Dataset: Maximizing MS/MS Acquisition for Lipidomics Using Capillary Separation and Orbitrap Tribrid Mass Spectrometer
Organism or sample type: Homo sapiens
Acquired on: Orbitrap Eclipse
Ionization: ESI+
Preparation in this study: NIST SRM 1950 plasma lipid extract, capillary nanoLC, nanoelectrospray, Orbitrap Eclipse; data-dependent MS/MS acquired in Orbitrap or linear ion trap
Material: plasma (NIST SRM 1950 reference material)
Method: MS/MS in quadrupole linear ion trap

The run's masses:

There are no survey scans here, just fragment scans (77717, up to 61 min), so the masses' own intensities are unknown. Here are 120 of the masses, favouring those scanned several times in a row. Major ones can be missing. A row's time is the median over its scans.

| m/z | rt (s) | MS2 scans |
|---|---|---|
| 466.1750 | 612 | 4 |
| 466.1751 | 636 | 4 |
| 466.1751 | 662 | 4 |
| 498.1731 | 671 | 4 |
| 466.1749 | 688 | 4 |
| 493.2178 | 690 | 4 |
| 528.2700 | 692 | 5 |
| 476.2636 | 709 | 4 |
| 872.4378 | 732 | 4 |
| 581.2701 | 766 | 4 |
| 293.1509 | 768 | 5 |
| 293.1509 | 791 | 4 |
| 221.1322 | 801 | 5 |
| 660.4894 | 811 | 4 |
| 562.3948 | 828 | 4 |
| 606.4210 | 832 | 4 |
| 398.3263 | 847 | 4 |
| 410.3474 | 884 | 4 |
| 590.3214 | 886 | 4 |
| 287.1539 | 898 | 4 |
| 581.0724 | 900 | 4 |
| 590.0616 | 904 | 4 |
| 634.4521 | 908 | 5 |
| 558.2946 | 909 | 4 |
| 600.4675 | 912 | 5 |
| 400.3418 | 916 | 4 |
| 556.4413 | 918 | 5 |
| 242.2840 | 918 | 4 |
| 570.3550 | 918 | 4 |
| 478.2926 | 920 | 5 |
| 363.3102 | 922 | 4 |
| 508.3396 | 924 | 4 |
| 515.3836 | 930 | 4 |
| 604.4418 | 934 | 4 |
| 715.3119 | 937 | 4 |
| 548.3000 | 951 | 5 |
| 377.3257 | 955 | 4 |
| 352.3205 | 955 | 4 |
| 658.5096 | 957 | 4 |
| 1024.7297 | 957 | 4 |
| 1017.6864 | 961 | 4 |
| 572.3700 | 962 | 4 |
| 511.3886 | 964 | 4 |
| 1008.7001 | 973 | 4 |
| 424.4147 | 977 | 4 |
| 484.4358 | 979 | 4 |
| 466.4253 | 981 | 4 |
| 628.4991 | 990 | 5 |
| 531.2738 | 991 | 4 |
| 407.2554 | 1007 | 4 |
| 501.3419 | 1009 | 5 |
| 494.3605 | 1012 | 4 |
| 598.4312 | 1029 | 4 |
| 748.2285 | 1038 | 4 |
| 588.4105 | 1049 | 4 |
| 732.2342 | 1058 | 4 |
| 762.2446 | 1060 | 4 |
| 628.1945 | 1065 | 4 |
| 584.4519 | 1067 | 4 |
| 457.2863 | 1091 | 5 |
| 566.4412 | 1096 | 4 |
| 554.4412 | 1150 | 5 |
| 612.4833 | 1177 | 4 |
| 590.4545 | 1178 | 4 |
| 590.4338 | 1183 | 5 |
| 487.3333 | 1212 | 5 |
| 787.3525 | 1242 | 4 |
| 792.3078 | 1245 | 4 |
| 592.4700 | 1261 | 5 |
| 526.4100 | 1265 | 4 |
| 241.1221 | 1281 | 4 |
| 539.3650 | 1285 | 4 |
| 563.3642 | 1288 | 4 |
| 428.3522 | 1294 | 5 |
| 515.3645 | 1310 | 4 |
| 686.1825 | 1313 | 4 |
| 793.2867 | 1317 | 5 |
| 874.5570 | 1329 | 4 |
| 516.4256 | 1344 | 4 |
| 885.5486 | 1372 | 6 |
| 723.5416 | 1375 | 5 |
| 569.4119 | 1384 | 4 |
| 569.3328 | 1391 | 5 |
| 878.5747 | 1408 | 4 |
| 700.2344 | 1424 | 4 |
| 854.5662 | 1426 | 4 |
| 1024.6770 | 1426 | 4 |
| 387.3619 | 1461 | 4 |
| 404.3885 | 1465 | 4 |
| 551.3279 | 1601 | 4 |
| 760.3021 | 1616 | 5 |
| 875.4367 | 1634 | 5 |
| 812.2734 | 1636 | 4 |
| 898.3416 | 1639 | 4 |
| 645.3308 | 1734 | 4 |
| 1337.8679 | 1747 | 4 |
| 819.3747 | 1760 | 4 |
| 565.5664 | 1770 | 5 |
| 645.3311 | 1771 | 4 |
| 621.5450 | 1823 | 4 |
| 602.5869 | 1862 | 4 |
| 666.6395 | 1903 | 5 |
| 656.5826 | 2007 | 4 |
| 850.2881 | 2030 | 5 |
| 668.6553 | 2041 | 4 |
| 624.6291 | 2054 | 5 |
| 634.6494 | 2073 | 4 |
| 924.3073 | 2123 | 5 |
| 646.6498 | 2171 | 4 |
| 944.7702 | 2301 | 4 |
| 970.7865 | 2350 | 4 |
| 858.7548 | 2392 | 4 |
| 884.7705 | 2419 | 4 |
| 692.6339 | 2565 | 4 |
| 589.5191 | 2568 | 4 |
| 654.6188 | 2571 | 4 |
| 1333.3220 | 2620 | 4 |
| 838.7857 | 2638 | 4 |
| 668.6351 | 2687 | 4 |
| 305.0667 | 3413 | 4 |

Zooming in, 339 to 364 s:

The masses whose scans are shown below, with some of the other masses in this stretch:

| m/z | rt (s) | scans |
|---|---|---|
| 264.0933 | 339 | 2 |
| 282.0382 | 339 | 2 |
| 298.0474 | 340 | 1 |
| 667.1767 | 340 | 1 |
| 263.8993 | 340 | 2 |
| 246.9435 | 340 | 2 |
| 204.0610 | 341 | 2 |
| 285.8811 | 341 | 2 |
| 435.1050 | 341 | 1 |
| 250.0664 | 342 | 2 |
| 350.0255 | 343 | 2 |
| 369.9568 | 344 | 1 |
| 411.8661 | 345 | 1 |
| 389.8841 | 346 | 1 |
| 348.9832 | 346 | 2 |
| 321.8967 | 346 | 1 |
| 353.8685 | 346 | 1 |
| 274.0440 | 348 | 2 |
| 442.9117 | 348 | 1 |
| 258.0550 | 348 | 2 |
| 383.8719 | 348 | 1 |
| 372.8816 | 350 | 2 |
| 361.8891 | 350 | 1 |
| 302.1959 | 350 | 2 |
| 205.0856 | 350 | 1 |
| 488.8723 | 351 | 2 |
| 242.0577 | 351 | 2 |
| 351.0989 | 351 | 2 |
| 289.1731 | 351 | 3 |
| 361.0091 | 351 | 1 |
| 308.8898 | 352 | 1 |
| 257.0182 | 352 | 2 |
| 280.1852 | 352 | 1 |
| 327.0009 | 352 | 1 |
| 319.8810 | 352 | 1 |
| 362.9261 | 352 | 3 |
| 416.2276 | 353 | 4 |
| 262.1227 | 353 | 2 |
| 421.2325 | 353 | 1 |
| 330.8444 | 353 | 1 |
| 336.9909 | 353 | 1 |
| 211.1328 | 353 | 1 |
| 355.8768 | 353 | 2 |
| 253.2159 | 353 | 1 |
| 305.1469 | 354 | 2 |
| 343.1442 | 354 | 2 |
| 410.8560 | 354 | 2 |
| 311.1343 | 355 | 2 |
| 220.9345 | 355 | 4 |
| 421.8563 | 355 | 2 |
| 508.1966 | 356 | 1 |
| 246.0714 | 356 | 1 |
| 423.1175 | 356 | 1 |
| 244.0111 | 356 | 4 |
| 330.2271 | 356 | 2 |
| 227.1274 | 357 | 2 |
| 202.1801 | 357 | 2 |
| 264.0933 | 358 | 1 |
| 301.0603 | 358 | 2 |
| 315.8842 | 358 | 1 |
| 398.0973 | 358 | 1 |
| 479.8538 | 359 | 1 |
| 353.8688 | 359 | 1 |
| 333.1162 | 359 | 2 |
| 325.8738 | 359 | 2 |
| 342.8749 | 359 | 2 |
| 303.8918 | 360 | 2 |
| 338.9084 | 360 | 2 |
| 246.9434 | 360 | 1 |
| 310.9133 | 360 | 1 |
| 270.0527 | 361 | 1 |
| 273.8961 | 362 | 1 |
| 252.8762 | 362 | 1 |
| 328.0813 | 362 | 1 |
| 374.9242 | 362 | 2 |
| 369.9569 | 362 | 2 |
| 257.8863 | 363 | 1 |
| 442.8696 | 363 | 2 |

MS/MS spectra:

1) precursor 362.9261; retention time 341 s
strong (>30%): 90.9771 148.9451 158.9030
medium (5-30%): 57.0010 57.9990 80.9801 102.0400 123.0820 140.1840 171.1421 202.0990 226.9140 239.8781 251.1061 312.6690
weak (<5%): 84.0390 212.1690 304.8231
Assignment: Reads as salt cluster ion. A better scan would help confirm this. Estimated probability 0.93.

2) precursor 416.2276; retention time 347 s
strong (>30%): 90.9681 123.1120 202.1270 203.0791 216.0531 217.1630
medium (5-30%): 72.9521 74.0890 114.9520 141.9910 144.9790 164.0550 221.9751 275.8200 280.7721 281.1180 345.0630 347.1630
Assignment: Tentative composition C20H34NO8+. A better scan would help confirm this. Some main peaks are unassigned, so the spectrum may be mixed.

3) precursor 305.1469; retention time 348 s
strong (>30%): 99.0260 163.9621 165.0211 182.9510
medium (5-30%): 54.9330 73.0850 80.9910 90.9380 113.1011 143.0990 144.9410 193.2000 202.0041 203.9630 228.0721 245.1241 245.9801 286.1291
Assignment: The ion is C14H22N2NaO4+. A better scan would help confirm this. Some main peaks are unassigned, so the spectrum may be mixed.

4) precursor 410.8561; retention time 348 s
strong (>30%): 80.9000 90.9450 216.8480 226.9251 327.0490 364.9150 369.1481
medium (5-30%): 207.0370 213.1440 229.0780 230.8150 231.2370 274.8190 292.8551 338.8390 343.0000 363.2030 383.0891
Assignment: Reads as inorganic or metal-containing ion. A better scan would help confirm this. Estimated probability 0.77.

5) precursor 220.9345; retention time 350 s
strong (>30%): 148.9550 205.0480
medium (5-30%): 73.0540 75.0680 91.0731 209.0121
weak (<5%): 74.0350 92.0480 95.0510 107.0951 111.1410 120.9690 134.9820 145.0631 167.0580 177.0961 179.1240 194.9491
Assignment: Reads as siloxane background ion. A better scan would help confirm this. Estimated probability 0.93.

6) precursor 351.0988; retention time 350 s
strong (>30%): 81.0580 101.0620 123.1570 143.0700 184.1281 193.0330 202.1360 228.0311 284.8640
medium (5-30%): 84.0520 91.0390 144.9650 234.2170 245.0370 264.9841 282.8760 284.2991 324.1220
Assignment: No annotation.

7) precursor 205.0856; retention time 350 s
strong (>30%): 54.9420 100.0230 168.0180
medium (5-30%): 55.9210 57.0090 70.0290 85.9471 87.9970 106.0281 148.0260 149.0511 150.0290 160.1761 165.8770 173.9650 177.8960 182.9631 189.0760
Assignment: No annotation.

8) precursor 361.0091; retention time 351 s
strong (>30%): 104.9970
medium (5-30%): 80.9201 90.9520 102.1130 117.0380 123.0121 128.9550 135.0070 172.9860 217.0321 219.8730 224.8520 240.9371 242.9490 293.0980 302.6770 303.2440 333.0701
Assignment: Reads as inorganic or metal-containing ion. A better scan would help confirm this. Estimated probability 0.77.

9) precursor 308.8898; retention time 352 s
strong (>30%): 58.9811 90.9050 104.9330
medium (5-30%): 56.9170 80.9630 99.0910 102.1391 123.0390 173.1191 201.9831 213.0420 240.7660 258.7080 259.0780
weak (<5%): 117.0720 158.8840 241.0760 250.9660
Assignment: Reads as inorganic or metal-containing ion. Estimated probability 0.65.

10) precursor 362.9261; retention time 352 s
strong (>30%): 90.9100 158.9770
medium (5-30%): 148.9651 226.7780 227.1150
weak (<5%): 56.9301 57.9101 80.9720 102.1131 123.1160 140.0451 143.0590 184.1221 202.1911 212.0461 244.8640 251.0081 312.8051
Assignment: Reads as salt cluster ion. A better scan would help confirm this. Estimated probability 0.93.

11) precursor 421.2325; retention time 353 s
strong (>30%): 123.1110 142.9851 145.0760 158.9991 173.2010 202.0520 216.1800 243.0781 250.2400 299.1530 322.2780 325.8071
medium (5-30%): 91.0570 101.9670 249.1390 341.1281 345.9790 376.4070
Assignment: Unknown.

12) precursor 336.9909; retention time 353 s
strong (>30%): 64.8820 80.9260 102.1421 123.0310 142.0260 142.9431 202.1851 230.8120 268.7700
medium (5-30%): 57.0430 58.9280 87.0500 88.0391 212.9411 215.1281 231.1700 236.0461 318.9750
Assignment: Not annotated.

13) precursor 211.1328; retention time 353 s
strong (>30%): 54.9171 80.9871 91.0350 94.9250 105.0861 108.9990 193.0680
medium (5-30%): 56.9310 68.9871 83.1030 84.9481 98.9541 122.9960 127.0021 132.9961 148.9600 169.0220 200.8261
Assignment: No confident match or formula.

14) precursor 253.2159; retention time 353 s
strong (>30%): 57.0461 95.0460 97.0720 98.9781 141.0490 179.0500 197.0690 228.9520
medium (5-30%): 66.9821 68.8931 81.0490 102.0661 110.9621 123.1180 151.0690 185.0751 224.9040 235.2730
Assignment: No confident match or formula.

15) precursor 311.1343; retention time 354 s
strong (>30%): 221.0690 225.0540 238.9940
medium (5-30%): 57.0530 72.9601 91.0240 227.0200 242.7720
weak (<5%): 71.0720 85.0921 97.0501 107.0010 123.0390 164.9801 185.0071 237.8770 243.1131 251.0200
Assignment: Reads as siloxane background ion. A better scan would help confirm this. Estimated probability 0.93.

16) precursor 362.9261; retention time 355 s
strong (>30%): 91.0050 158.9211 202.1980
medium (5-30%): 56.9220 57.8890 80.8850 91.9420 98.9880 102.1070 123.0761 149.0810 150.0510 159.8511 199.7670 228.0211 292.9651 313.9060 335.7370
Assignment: Reads as salt cluster ion. Estimated probability 0.65.

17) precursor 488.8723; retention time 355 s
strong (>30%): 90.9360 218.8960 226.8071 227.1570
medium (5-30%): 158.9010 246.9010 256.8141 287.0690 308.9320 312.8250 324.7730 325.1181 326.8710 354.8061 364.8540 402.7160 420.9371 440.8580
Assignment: Reads as inorganic or metal-containing ion. Estimated probability 0.65.

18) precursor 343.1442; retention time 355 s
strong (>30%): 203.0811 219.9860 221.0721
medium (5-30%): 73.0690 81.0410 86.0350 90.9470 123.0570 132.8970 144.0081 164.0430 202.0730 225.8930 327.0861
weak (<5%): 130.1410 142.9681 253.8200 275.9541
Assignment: Tentative composition C22H19N2O2+.

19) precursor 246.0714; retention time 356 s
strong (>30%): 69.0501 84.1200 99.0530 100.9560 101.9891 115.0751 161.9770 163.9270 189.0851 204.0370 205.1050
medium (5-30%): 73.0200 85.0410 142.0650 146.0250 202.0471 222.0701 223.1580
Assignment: No annotation.

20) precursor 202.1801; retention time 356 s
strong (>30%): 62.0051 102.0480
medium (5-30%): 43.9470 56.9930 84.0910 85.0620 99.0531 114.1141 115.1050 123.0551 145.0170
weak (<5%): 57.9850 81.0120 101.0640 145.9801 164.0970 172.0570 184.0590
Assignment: Tentative composition C11H24NO2+.

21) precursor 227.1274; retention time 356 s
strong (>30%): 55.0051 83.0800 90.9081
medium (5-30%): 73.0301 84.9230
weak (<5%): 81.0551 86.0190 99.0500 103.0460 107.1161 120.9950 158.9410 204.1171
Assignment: Tentative composition C12H19O4+. A better scan would help confirm this. Some main peaks are unassigned, so the spectrum may be mixed.

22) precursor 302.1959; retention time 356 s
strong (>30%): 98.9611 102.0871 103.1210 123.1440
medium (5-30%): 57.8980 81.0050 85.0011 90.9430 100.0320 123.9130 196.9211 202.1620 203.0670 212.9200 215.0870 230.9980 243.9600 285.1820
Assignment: Tentative composition C15H28NO5+. Some main peaks are unassigned, so the spectrum may be mixed.

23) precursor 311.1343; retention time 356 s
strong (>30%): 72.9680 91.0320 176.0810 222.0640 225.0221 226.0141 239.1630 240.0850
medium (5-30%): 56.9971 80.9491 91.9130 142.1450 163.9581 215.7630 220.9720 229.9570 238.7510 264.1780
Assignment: Reads as siloxane background ion. A better scan would help confirm this. Estimated probability 0.93.

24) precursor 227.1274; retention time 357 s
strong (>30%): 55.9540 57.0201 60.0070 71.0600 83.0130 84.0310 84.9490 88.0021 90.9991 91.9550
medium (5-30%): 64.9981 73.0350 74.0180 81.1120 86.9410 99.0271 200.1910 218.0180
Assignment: Tentative composition C12H19O4+. A better scan would help confirm this. Some main peaks are unassigned, so the spectrum may be mixed.

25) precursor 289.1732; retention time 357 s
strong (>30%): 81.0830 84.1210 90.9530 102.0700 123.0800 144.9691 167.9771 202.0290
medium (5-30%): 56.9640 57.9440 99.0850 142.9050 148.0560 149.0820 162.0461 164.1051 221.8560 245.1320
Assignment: Unassigned.

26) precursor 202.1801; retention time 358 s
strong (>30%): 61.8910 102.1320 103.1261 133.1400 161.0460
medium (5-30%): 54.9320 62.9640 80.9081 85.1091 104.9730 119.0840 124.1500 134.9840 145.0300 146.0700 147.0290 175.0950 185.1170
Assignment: Tentative composition C11H24NO2+. Some main peaks are unassigned, so the spectrum may be mixed.

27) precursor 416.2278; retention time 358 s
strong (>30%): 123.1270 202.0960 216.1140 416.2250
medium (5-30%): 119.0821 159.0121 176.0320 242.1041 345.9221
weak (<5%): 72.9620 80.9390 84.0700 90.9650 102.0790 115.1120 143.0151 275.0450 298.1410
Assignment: Tentative composition C20H34NO8+. A better scan would help confirm this. Estimated probability 0.80.
Annotated peaks: 216.1140 C14H16O2+•; 416.2250 C20H34NO8+ (precursor)

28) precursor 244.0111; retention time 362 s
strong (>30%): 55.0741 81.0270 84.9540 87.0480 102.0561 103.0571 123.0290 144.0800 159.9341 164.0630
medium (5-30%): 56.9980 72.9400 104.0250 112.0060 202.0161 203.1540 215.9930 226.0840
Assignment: No annotation.

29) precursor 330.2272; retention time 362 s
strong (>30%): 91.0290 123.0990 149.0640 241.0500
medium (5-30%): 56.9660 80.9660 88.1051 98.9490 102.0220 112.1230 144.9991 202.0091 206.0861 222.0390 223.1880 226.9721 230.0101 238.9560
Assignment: Tentative composition C17H32NO5+. Some main peaks are unassigned, so the spectrum may be mixed.

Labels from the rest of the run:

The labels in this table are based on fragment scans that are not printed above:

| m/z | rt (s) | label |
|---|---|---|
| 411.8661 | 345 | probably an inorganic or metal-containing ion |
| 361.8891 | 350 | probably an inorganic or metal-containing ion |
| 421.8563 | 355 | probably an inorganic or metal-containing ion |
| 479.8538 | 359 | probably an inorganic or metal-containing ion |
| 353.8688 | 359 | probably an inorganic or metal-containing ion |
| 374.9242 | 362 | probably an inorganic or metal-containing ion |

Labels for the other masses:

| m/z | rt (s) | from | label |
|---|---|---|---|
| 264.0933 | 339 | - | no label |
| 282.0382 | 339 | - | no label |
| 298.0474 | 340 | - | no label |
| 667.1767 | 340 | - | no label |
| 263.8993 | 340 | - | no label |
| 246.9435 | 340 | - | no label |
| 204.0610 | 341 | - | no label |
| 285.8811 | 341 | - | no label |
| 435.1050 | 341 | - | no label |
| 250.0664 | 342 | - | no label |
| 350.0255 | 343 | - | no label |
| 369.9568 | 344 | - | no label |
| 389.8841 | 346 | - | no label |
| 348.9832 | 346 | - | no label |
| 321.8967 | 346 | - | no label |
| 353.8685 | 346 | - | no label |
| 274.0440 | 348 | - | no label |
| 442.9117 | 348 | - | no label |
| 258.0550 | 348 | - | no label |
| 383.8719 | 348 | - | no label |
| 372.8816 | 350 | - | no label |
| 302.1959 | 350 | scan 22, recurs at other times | tentatively C15H28NO5+ (the spectrum may be mixed) (perhaps background, or a peak's tail) |
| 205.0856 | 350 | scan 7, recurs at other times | no label (perhaps background, or a peak's tail) |
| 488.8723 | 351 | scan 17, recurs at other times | probably an inorganic or metal-containing ion (perhaps background, or a peak's tail) |
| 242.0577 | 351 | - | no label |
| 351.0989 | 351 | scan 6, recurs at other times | no label (perhaps background, or a peak's tail) |
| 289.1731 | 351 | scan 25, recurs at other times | no label (perhaps background, or a peak's tail) |
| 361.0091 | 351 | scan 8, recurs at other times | probably an inorganic or metal-containing ion (perhaps background, or a peak's tail) |
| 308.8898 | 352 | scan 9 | probably an inorganic or metal-containing ion |
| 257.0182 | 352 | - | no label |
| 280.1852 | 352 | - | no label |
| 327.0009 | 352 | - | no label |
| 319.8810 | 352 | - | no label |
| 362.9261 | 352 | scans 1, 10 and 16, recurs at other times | probably a salt cluster ion (perhaps background, or a peak's tail) |
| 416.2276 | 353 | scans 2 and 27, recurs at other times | tentatively C20H34NO8+ (the spectrum may be mixed) (perhaps background, or a peak's tail) |
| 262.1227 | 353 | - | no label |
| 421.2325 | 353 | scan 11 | no label |
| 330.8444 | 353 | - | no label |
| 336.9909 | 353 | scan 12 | no label |
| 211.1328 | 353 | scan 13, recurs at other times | no label (perhaps background, or a peak's tail) |
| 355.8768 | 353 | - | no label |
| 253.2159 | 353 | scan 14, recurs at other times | no label (perhaps background, or a peak's tail) |
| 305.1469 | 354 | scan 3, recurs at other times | probably C14H22N2NaO4+ (the spectrum may be mixed) (perhaps background, or a peak's tail) |
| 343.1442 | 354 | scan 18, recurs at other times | tentatively C22H19N2O2+ (perhaps background, or a peak's tail) |
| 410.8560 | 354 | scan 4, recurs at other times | probably an inorganic or metal-containing ion (perhaps background, or a peak's tail) |
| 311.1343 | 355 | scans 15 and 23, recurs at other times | probably a siloxane background ion (perhaps background, or a peak's tail) |
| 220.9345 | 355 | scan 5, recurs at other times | probably a siloxane background ion (perhaps background, or a peak's tail) |
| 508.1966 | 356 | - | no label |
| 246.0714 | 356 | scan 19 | no label |
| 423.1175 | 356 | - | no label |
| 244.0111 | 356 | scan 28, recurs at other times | no label (perhaps background, or a peak's tail) |
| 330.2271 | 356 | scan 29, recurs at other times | tentatively C17H32NO5+ (the spectrum may be mixed) (perhaps background, or a peak's tail) |
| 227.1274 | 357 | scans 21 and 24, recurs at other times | tentatively C12H19O4+ (the spectrum may be mixed) (perhaps background, or a peak's tail) |
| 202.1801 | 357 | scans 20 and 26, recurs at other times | tentatively C11H24NO2+ (perhaps background, or a peak's tail) |
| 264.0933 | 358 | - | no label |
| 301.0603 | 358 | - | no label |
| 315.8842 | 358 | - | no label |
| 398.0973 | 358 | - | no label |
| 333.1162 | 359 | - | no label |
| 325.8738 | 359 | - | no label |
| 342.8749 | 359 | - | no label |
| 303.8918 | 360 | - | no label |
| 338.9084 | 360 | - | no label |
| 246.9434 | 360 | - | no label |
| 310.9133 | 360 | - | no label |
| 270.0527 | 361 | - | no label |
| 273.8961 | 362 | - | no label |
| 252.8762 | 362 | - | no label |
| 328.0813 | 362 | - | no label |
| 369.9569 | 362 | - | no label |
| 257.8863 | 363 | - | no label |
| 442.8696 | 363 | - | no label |